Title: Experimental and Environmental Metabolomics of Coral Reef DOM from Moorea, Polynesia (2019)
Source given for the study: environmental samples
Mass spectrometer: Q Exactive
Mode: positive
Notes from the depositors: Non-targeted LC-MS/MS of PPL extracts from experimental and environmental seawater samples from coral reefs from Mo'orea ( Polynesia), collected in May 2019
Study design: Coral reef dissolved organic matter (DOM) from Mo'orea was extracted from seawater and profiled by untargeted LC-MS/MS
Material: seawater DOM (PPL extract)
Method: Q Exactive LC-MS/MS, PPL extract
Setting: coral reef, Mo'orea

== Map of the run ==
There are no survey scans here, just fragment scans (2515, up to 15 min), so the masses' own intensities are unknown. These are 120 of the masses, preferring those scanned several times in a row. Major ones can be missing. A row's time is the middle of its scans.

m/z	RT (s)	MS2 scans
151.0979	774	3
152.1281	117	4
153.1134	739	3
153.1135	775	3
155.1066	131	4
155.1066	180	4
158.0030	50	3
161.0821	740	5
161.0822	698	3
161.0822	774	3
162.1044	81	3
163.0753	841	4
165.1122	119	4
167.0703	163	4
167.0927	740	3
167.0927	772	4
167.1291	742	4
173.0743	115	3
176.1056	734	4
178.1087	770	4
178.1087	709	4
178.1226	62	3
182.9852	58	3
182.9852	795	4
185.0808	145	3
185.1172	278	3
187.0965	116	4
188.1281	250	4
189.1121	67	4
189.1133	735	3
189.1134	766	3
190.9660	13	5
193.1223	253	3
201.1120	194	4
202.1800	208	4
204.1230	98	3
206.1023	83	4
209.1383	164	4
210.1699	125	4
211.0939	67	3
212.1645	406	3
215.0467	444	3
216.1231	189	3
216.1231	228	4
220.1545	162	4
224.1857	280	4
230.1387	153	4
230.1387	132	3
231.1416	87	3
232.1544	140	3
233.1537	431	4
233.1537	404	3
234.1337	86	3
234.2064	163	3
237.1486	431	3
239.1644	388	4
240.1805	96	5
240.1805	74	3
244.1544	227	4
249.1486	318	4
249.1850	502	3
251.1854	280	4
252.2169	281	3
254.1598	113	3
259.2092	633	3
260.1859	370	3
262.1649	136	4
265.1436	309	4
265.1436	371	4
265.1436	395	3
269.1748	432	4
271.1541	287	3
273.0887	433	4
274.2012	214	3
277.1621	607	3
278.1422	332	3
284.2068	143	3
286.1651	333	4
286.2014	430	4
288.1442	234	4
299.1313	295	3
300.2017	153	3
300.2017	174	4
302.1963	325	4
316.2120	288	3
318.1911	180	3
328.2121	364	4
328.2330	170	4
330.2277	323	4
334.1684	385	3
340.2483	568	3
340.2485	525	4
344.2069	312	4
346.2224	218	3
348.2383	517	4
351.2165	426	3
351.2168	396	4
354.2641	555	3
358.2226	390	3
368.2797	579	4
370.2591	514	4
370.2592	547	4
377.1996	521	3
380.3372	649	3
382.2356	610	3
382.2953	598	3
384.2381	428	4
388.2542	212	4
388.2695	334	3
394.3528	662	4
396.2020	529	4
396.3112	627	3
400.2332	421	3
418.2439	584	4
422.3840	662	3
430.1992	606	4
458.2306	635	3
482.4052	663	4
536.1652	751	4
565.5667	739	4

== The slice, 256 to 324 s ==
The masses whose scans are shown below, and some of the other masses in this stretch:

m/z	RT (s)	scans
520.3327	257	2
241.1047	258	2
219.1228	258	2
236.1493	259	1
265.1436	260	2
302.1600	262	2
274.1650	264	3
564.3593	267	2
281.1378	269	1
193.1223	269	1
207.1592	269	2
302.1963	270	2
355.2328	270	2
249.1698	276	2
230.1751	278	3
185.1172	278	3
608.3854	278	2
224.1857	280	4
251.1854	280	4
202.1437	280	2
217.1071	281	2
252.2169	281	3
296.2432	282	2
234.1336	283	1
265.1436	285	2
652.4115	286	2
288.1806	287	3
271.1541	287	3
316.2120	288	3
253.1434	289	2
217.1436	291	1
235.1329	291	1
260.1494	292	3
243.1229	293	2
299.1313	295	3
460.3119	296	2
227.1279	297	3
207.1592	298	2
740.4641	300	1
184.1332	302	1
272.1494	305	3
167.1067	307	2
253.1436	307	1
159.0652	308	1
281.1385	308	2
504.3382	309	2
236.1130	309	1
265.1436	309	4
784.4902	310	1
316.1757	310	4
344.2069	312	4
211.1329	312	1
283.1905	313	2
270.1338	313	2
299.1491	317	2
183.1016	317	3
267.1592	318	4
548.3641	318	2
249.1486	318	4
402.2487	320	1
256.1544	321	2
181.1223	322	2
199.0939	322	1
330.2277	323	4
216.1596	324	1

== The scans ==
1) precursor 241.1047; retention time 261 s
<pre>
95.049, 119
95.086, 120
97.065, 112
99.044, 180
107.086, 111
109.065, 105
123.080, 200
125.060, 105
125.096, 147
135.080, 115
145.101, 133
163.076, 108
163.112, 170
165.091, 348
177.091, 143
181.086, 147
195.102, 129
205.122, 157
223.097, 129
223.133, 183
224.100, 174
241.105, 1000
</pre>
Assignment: Ion C10H18NaO5+, likely [M+Na]+ of C10H18O5; structure open. Another ion of the same compound would help confirm this. Confidence 0.93.
Peak assignments: 95.049 = C6H7O+; 95.086 = C7H11+; 97.065 = C6H9O+; 99.044 = C5H7O2+; 107.086 = C8H11+; 109.065 = C7H9O+; 125.060 = C7H9O2+; 125.096 = C8H13O+; 135.080 = C9H11O+; 163.076 = C10H11O2+; 165.091 = C10H13O2+; 181.086 = C10H13O3+; 241.105 = C10H18NaO5+ precursor

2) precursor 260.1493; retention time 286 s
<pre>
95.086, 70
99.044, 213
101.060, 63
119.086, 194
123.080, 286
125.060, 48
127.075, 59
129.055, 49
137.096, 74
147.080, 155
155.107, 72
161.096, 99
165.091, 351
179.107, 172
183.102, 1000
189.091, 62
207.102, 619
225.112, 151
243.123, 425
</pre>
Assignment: Ion C12H22NO5+, likely [M+NH4]+ of C12H18O5; structure open. Confidence 0.98.
Peak assignments: 95.086 = C7H11+; 99.044 = C5H7O2+; 101.060 = C5H9O2+; 119.086 = C9H11+; 125.060 = C7H9O2+; 127.075 = C7H11O2+; 129.055 = C6H9O3+; 137.096 = C9H13O+; 147.080 = C10H11O+; 155.107 = C9H15O2+; 161.096 = C11H13O+; 165.091 = C10H13O2+; 179.107 = C11H15O2+; 183.102 = C10H15O3+; 189.091 = C12H13O2+; 207.102 = C12H15O3+; 225.112 = C12H17O4+; 243.123 = C12H19O5+
Structure candidates for C12H18O5 [M+NH4]+, most likely first: O=C(O)CC1CCC2OC3CC2(CCC3O)O1, p=9%; 8-hydroxy-2,7-dimethyldeca-2,4-dienedioic acid, CC(=CC=CCC(C)C(O)CC(=O)O)C(=O)O, p=4%; something else, p=87%

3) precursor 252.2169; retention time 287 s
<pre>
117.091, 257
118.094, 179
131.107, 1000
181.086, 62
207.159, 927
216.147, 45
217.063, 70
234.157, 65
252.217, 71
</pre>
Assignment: Ion C12H30NO4+, likely [M+NH4]+ of C12H26O4; structure open. Confidence 0.92. Class: Organooxygen compounds.
Peak assignments: 117.091 = C6H13O2+; 131.107 = C7H15O2+; 207.159 = C10H23O4+; 252.217 = C12H30NO4+ precursor

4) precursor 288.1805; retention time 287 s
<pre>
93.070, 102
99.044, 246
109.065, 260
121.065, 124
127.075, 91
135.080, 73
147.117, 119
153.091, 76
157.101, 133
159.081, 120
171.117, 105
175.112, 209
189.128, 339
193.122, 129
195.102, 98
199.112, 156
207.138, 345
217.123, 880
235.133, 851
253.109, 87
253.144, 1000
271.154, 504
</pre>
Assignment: Ion C14H26NO5+, likely [M+NH4]+ of C14H22O5; structure open. Confidence 1.00.
Peak assignments: 93.070 = C7H9+; 99.044 = C5H7O2+; 109.065 = C7H9O+; 121.065 = C8H9O+; 127.075 = C7H11O2+; 135.080 = C9H11O+; 147.117 = C11H15+; 153.091 = C9H13O2+; 157.101 = C12H13+; 159.081 = C11H11O+; 171.117 = C13H15+; 175.112 = C12H15O+; 189.128 = C13H17O+; 193.122 = C12H17O2+; 195.102 = C11H15O3+; 199.112 = C14H15O+; 207.138 = C13H19O2+; 217.123 = C14H17O2+; 235.133 = C14H19O3+; 253.144 = C14H21O4+; 271.154 = C14H23O5+

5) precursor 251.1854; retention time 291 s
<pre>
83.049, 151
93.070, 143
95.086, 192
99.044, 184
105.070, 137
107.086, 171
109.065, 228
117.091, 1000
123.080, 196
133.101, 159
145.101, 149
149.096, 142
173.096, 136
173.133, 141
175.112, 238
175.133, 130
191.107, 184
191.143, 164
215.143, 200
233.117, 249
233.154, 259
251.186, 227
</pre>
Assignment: Ion C12H27O5+, likely [M+H]+ of C12H26O5; structure open. Confidence 0.93.
Peak assignments: 83.049 = C5H7O+; 93.070 = C7H9+; 95.086 = C7H11+; 99.044 = C5H7O2+; 105.070 = C8H9+; 107.086 = C8H11+; 109.065 = C7H9O+; 117.091 = C6H13O2+; 149.096 = C10H13O+; 175.133 = C9H19O3+; 251.186 = C12H27O5+ precursor

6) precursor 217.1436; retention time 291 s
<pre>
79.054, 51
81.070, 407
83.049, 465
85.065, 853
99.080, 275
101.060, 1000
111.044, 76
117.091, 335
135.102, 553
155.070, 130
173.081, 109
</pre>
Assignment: Composition C11H21O4+; not identified further. Confidence 1.00.
Peak assignments: 79.054 = C6H7+; 81.070 = C6H9+; 83.049 = C5H7O+; 85.065 = C5H9O+; 99.080 = C6H11O+; 101.060 = C5H9O2+; 111.044 = C6H7O2+; 117.091 = C6H13O2+; 135.102 = C6H15O3+; 155.070 = C8H11O3+; 173.081 = C8H13O4+

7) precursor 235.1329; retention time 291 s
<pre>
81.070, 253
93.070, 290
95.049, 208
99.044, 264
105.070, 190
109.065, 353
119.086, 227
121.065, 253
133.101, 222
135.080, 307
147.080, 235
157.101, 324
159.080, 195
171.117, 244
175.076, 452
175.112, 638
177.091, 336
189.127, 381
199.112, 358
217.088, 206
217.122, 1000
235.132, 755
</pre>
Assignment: Appears at about the same time as scan 4, and together they fit one molecule, C14H22O5, as [M+NH4]+ there and [M+H-2H2O]+ here. So this ion is probably C14H19O3+.
Peak assignments: 81.070 = C6H9+; 93.070 = C7H9+; 95.049 = C6H7O+; 99.044 = C5H7O2+; 105.070 = C8H9+; 109.065 = C7H9O+; 119.086 = C9H11+; 121.065 = C8H9O+; 135.080 = C9H11O+; 147.080 = C10H11O+; 157.101 = C12H13+; 159.080 = C11H11O+; 171.117 = C13H15+; 175.076 = C11H11O2+; 175.112 = C12H15O+; 177.091 = C11H13O2+; 189.127 = C13H17O+; 199.112 = C14H15O+; 217.122 = C14H17O2+; 235.132 = C14H19O3+ precursor

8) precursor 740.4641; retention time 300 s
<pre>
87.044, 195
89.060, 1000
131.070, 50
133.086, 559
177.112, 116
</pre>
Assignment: Likely HO-PEG16-OH, OCCOCCOCCOCCOCCOCCOCCOCCOCCOCCOCCOCCOCCOCCOCCOCCO (C32H66O17, [M+NH4]+). Confidence 0.84. Class: Organooxygen compounds.
Peak assignments: 87.044 = C4H7O2+; 89.060 = C4H9O2+ (*CCOCCO); 131.070 = C6H11O3+; 177.112 = C8H17O4+ (*CCOCCOCCOCCO)
Structure candidates for C32H66O17 [M+NH4]+, most likely first: HO-PEG16-OH, OCCOCCOCCOCCOCCOCCOCCOCCOCCOCCOCCOCCOCCOCCOCCOCCO, p=84%; something else, p=16%

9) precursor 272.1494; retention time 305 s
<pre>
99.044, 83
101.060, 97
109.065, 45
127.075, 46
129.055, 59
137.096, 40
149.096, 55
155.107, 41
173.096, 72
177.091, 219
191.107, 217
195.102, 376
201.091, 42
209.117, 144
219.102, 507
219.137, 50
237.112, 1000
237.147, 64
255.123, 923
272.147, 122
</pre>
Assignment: Ion C13H22NO5+, likely [M+NH4]+ of C13H18O5; structure open. Confidence 0.99.
Peak assignments: 99.044 = C5H7O2+; 101.060 = C5H9O2+; 109.065 = C7H9O+; 127.075 = C7H11O2+; 129.055 = C6H9O3+; 137.096 = C9H13O+; 149.096 = C10H13O+; 155.107 = C9H15O2+; 173.096 = C12H13O+; 177.091 = C11H13O2+; 191.107 = C12H15O2+; 195.102 = C11H15O3+; 201.091 = C13H13O2+; 209.117 = C12H17O3+; 219.102 = C13H15O3+; 237.112 = C13H17O4+; 255.123 = C13H19O5+; 272.147 = C13H22NO5+ precursor

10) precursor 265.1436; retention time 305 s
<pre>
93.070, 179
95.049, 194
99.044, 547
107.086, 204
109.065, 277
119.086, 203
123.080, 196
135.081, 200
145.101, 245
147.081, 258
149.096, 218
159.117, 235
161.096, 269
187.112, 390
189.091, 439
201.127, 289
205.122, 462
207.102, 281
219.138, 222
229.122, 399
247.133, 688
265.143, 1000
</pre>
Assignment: Composition C15H21O4+; not identified further. Confidence 1.00.
Peak assignments: 93.070 = C7H9+; 95.049 = C6H7O+; 99.044 = C5H7O2+; 107.086 = C8H11+; 109.065 = C7H9O+; 119.086 = C9H11+; 135.081 = C9H11O+; 145.101 = C11H13+; 147.081 = C10H11O+; 149.096 = C10H13O+; 159.117 = C12H15+; 161.096 = C11H13O+; 187.112 = C13H15O+; 189.091 = C12H13O2+; 201.127 = C14H17O+; 205.122 = C13H17O2+; 207.102 = C12H15O3+; 219.138 = C14H19O2+; 229.122 = C15H17O2+; 247.133 = C15H19O3+; 265.143 = C15H21O4+ precursor

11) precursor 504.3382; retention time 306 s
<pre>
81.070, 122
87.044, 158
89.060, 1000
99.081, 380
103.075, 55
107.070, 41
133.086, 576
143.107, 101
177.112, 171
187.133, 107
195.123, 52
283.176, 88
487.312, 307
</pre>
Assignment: Ion C22H50NO11+, likely [M+NH4]+ of C22H46O11; structure open. Confidence 0.99. Class: Organooxygen compounds.
Peak assignments: 81.070 = C6H9+; 87.044 = C4H7O2+; 89.060 = C4H9O2+; 99.081 = C6H11O+; 103.075 = C5H11O2+; 107.070 = C4H11O3+; 143.107 = C8H15O2+; 177.112 = C8H17O4+; 187.133 = C10H19O3+; 195.123 = C8H19O5+; 283.176 = C12H27O7+; 487.312 = C22H47O11+

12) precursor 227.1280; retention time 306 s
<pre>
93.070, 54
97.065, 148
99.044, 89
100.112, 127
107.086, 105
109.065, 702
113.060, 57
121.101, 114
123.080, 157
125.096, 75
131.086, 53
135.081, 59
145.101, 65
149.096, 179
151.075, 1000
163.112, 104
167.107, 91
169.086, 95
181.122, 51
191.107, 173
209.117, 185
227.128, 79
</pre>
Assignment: Composition C12H19O4+; not identified further. Confidence 1.00.
Peak assignments: 93.070 = C7H9+; 97.065 = C6H9O+; 99.044 = C5H7O2+; 107.086 = C8H11+; 109.065 = C7H9O+; 113.060 = C6H9O2+; 125.096 = C8H13O+; 131.086 = C10H11+; 135.081 = C9H11O+; 145.101 = C11H13+; 149.096 = C10H13O+; 151.075 = C9H11O2+; 163.112 = C11H15O+; 167.107 = C10H15O2+; 169.086 = C9H13O3+; 181.122 = C11H17O2+; 191.107 = C12H15O2+; 209.117 = C12H17O3+; 227.128 = C12H19O4+ precursor

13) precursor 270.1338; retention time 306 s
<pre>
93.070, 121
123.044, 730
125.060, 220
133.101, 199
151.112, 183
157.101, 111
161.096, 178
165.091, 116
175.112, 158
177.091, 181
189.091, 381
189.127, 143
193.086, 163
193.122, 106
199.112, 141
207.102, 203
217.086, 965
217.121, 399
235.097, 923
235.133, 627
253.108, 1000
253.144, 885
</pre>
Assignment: Ion C13H20NO5+, likely [M+NH4]+ of C13H16O5; structure open. Confidence 0.91.
Peak assignments: 93.070 = C7H9+; 123.044 = C7H7O2+; 125.060 = C7H9O2+; 151.112 = C10H15O+; 157.101 = C12H13+; 161.096 = C11H13O+; 165.091 = C10H13O2+; 175.112 = C12H15O+; 177.091 = C11H13O2+; 189.091 = C12H13O2+; 193.086 = C11H13O3+; 193.122 = C12H17O2+; 207.102 = C12H15O3+; 217.086 = C13H13O3+; 235.097 = C13H15O4+; 253.108 = C13H17O5+

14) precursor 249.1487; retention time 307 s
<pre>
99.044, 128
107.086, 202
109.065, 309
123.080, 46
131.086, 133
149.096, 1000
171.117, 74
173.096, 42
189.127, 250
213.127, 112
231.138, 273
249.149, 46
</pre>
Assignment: Composition C15H21O3+; not identified further. Confidence 1.00.
Peak assignments: 99.044 = C5H7O2+; 107.086 = C8H11+; 109.065 = C7H9O+; 131.086 = C10H11+; 149.096 = C10H13O+; 171.117 = C13H15+; 173.096 = C12H13O+; 189.127 = C13H17O+; 213.127 = C15H17O+; 231.138 = C15H19O2+; 249.149 = C15H21O3+ precursor

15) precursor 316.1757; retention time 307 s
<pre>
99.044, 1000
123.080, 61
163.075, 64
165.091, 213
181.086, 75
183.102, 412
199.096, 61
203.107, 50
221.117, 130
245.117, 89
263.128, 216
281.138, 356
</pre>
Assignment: Composition C15H26NO6+; not identified further. Confidence 1.00.
Peak assignments: 99.044 = C5H7O2+; 163.075 = C10H11O2+; 165.091 = C10H13O2+; 181.086 = C10H13O3+; 183.102 = C10H15O3+; 199.096 = C10H15O4+; 203.107 = C13H15O2+; 221.117 = C13H17O3+; 245.117 = C15H17O3+; 263.128 = C15H19O4+; 281.138 = C15H21O5+

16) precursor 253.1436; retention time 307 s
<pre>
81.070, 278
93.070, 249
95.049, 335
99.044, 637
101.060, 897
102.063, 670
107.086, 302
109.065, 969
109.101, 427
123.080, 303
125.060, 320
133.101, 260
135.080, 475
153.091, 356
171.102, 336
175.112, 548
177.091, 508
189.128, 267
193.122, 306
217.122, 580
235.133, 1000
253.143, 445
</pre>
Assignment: Composition C14H21O4+; not identified further. Confidence 0.99.
Peak assignments: 81.070 = C6H9+; 93.070 = C7H9+; 95.049 = C6H7O+; 99.044 = C5H7O2+; 101.060 = C5H9O2+; 107.086 = C8H11+; 109.065 = C7H9O+; 109.101 = C8H13+; 125.060 = C7H9O2+; 135.080 = C9H11O+; 153.091 = C9H13O2+; 171.102 = C9H15O3+; 175.112 = C12H15O+; 177.091 = C11H13O2+; 189.128 = C13H17O+; 193.122 = C12H17O2+; 217.122 = C14H17O2+; 235.133 = C14H19O3+; 253.143 = C14H21O4+ precursor

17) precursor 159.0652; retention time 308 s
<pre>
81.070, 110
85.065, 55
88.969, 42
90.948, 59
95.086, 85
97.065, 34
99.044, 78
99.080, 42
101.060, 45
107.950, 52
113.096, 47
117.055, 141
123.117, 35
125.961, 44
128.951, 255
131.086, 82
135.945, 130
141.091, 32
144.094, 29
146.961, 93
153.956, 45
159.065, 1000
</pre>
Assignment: Tentative composition C7H11O4+. Possibly formed in the source.

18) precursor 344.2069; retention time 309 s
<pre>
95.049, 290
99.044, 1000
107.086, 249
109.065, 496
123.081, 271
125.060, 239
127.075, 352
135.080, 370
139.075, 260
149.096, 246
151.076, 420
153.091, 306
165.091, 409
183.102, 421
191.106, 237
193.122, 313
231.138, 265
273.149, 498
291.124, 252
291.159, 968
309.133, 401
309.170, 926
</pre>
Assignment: Ion C17H30NO6+, likely [M+NH4]+ of C17H26O6; structure open. Confidence 0.99.
Peak assignments: 95.049 = C6H7O+; 99.044 = C5H7O2+; 107.086 = C8H11+; 109.065 = C7H9O+; 125.060 = C7H9O2+; 127.075 = C7H11O2+; 135.080 = C9H11O+; 139.075 = C8H11O2+; 149.096 = C10H13O+; 151.076 = C9H11O2+; 153.091 = C9H13O2+; 165.091 = C10H13O2+; 183.102 = C10H15O3+; 193.122 = C12H17O2+; 231.138 = C15H19O2+; 273.149 = C17H21O3+; 291.159 = C17H23O4+; 309.170 = C17H25O5+

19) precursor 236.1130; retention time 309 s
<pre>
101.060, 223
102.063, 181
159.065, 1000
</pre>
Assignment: Likely triacetin, CC(=O)OCC(COC(C)=O)OC(C)=O (C9H14O6, [M+NH4]+). Confidence 0.73.
Peak assignments: 101.060 = C5H9O2+; 159.065 = C7H11O4+
Structure candidates for C9H14O6 [M+NH4]+, most likely first: triacetin, CC(=O)OCC(COC(C)=O)OC(C)=O, p=73%; 1,1-diacetyloxypropan-2-yl acetate, CC(=O)OC(C)C(OC(C)=O)OC(C)=O, p=6%; something else, p=21%

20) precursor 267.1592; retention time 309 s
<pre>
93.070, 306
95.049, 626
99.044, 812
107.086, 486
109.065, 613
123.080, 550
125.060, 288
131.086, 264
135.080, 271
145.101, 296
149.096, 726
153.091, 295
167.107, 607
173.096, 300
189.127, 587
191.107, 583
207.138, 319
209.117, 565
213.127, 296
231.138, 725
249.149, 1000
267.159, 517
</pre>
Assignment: Composition C15H23O4+; not identified further. Confidence 1.00.
Peak assignments: 93.070 = C7H9+; 95.049 = C6H7O+; 99.044 = C5H7O2+; 107.086 = C8H11+; 109.065 = C7H9O+; 125.060 = C7H9O2+; 131.086 = C10H11+; 135.080 = C9H11O+; 145.101 = C11H13+; 149.096 = C10H13O+; 153.091 = C9H13O2+; 167.107 = C10H15O2+; 173.096 = C12H13O+; 189.127 = C13H17O+; 191.107 = C12H15O2+; 207.138 = C13H19O2+; 209.117 = C12H17O3+; 213.127 = C15H17O+; 231.138 = C15H19O2+; 249.149 = C15H21O3+; 267.159 = C15H23O4+ precursor

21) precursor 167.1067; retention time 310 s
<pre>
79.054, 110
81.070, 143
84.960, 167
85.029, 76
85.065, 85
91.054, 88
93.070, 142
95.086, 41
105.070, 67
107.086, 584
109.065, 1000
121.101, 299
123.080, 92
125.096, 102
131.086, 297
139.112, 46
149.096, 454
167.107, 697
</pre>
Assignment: Composition C10H15O2+; not identified further. Confidence 1.00.
Peak assignments: 79.054 = C6H7+; 81.070 = C6H9+; 85.029 = C4H5O2+; 85.065 = C5H9O+; 91.054 = C7H7+; 93.070 = C7H9+; 95.086 = C7H11+; 105.070 = C8H9+; 107.086 = C8H11+; 109.065 = C7H9O+; 125.096 = C8H13O+; 131.086 = C10H11+; 139.112 = C9H15O+; 149.096 = C10H13O+; 167.107 = C10H15O2+ precursor

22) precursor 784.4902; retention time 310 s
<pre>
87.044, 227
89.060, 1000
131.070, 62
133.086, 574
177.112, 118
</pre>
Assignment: Likely HO-PEG17-OH, OCCOCCOCCOCCOCCOCCOCCOCCOCCOCCOCCOCCOCCOCCOCCOCCOCCO (C34H70O18, [M+NH4]+). Confidence 0.87. Class: Organooxygen compounds.
Peak assignments: 87.044 = C4H7O2+; 89.060 = C4H9O2+ (*CCOCCO); 131.070 = C6H11O3+; 177.112 = C8H17O4+ (*CCOCCOCCOCCO)
Structure candidates for C34H70O18 [M+NH4]+, most likely first: HO-PEG17-OH, OCCOCCOCCOCCOCCOCCOCCOCCOCCOCCOCCOCCOCCOCCOCCOCCOCCO, p=87%; something else, p=13%

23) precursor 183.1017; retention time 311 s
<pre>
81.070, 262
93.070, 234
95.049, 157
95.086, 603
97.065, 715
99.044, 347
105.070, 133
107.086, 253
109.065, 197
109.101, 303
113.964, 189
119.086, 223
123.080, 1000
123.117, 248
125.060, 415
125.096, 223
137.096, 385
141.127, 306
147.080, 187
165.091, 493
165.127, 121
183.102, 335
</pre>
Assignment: Composition C10H15O3+; not identified further. Confidence 1.00.
Peak assignments: 81.070 = C6H9+; 93.070 = C7H9+; 95.049 = C6H7O+; 95.086 = C7H11+; 97.065 = C6H9O+; 99.044 = C5H7O2+; 105.070 = C8H9+; 107.086 = C8H11+; 109.065 = C7H9O+; 109.101 = C8H13+; 119.086 = C9H11+; 125.060 = C7H9O2+; 125.096 = C8H13O+; 137.096 = C9H13O+; 147.080 = C10H11O+; 165.091 = C10H13O2+; 183.102 = C10H15O3+ precursor

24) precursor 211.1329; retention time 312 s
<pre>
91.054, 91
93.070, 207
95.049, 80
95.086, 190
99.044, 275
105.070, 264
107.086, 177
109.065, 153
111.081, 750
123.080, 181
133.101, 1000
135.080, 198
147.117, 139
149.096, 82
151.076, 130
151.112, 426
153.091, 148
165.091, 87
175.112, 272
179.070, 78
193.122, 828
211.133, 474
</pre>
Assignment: [M+H]+ of C12H18O3; a weak lead is Jasmonic acid, CCC=CCC1C(=O)CCC1CC(=O)O or something close to it. Confidence 0.64.
Peak assignments: 91.054 = C7H7+; 93.070 = C7H9+; 95.049 = C6H7O+; 95.086 = C7H11+; 99.044 = C5H7O2+; 105.070 = C8H9+; 107.086 = C8H11+; 109.065 = C7H9O+; 111.081 = C7H11O+; 135.080 = C9H11O+; 147.117 = C11H15+; 149.096 = C10H13O+; 151.076 = C9H11O2+; 151.112 = C10H15O+; 153.091 = C9H13O2+; 165.091 = C10H13O2+; 175.112 = C12H15O+; 193.122 = C12H17O2+; 211.133 = C12H19O3+ precursor
Structure candidates for C12H18O3 [M+H]+, most likely first: Jasmonic acid, CCC=CCC1C(=O)CCC1CC(=O)O, p=40%; something else, p=60%

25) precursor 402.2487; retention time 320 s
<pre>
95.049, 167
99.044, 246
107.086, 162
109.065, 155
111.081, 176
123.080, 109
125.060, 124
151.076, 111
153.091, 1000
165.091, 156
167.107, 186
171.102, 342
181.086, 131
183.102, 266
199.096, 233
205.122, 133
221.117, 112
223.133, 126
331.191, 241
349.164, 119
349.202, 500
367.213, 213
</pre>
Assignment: Ion C20H36NO7+, likely [M+NH4]+ of C20H32O7; structure open. Confidence 0.89.
Peak assignments: 95.049 = C6H7O+; 99.044 = C5H7O2+; 107.086 = C8H11+; 109.065 = C7H9O+; 111.081 = C7H11O+; 125.060 = C7H9O2+; 151.076 = C9H11O2+; 153.091 = C9H13O2+; 165.091 = C10H13O2+; 167.107 = C10H15O2+; 171.102 = C9H15O3+; 181.086 = C10H13O3+; 183.102 = C10H15O3+; 199.096 = C10H15O4+; 205.122 = C13H17O2+; 221.117 = C13H17O3+; 223.133 = C13H19O3+; 331.191 = C20H27O4+; 349.202 = C20H29O5+; 367.213 = C20H31O6+

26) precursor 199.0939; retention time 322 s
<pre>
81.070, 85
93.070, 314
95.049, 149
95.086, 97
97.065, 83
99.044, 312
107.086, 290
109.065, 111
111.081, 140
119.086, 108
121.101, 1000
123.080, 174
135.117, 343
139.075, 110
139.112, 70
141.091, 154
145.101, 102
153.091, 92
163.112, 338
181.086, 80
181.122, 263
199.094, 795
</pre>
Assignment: Tentative composition C8H16NaO4+.

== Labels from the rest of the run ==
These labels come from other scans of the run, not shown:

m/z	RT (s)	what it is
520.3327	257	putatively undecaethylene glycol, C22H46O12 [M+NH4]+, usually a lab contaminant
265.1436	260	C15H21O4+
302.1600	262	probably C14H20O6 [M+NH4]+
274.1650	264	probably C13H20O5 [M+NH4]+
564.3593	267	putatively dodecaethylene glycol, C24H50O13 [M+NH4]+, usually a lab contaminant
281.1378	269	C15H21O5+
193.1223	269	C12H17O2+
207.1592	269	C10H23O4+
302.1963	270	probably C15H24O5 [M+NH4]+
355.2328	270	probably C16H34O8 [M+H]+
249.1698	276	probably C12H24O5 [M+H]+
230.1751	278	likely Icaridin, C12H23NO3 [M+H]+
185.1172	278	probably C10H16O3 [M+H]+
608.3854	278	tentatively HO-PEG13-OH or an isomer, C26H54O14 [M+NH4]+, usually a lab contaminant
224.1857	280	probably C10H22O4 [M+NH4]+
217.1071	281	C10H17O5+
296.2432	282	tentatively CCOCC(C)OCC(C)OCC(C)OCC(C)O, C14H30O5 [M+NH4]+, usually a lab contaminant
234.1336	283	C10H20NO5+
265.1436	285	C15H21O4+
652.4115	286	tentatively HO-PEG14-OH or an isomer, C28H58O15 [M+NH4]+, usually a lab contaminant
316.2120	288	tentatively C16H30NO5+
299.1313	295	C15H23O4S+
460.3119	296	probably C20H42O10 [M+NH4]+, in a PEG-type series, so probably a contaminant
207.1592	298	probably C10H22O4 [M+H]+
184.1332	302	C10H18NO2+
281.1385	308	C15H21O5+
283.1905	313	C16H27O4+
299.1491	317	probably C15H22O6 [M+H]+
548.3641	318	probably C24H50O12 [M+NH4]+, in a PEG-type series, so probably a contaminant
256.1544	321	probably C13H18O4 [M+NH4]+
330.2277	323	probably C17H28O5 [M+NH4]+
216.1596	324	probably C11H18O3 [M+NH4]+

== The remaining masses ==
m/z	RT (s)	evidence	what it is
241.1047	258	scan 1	probably C10H18O5 [M+Na]+
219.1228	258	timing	probably [M+H]+ of the molecule that gives 241.1047 (C10H18O5)
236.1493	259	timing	probably [M+NH4]+ of the molecule that gives 241.1047 (C10H18O5)
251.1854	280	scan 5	probably C12H26O5 [M+H]+
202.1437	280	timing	probably [M+NH4]+ of the molecule that gives 185.1172 (C10H16O3)
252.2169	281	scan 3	probably C12H26O4 [M+NH4]+
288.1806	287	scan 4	probably C14H22O5 [M+NH4]+
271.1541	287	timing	probably [M+H]+ of the molecule that gives 288.1806 (C14H22O5)
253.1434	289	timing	probably [M+H-H2O]+ of the molecule that gives 288.1806 (C14H22O5)
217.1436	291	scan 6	C11H21O4+
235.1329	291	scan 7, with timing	probably [M+H-2H2O]+ of the molecule that gives 288.1806 (C14H22O5)
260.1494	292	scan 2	probably C12H18O5 [M+NH4]+
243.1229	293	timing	probably [M+H]+ of the molecule that gives 260.1494 (C12H18O5)
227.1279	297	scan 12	C12H19O4+
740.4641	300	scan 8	likely HO-PEG16-OH, C32H66O17 [M+NH4]+, usually a lab contaminant
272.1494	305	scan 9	probably C13H18O5 [M+NH4]+
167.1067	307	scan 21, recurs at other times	C10H15O2+ (perhaps background, or a peak's tail)
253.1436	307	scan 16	C14H21O4+
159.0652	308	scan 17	tentatively C7H11O4+
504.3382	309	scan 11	probably C22H46O11 [M+NH4]+, in a PEG-type series, so probably a contaminant
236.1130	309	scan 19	likely triacetin, C9H14O6 [M+NH4]+
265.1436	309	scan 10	C15H21O4+
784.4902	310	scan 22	likely HO-PEG17-OH, C34H70O18 [M+NH4]+, usually a lab contaminant
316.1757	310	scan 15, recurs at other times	C15H26NO6+ (perhaps background, or a peak's tail)
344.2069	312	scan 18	probably C17H26O6 [M+NH4]+
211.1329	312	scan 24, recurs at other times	tentatively Jasmonic acid or an isomer, C12H18O3 [M+H]+ (perhaps background, or a peak's tail)
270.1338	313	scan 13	probably C13H16O5 [M+NH4]+
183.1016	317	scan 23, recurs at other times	C10H15O3+ (perhaps background, or a peak's tail)
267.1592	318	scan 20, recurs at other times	C15H23O4+ (perhaps background, or a peak's tail)
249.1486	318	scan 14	C15H21O3+
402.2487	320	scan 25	probably C20H32O7 [M+NH4]+
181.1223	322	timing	probably [M+H-H2O]+ of the molecule that gives 216.1596 (C11H18O3)
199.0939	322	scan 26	tentatively C8H16NaO4+

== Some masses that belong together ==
- At 258 s, 3 masses probably come from one molecule, C10H18O5: 241.1047 [M+Na]+, 219.1228 [M+H]+ and 236.1493 [M+NH4]+.
- At 278 s, 2 masses probably come from one molecule, C10H16O3: 185.1172 [M+H]+ and 202.1437 [M+NH4]+.
- At 287 s, 4 masses probably come from one molecule, C14H22O5: 288.1806 [M+NH4]+, 271.1541 [M+H]+, 253.1434 [M+H-H2O]+ and 235.1329 [M+H-2H2O]+.
- At 292 s, 2 masses probably come from one molecule, C12H18O5: 260.1494 [M+NH4]+ and 243.1229 [M+H]+.
- At 324 s, 2 masses probably come from one molecule, C11H18O3: 216.1596 [M+NH4]+ and 181.1223 [M+H-H2O]+.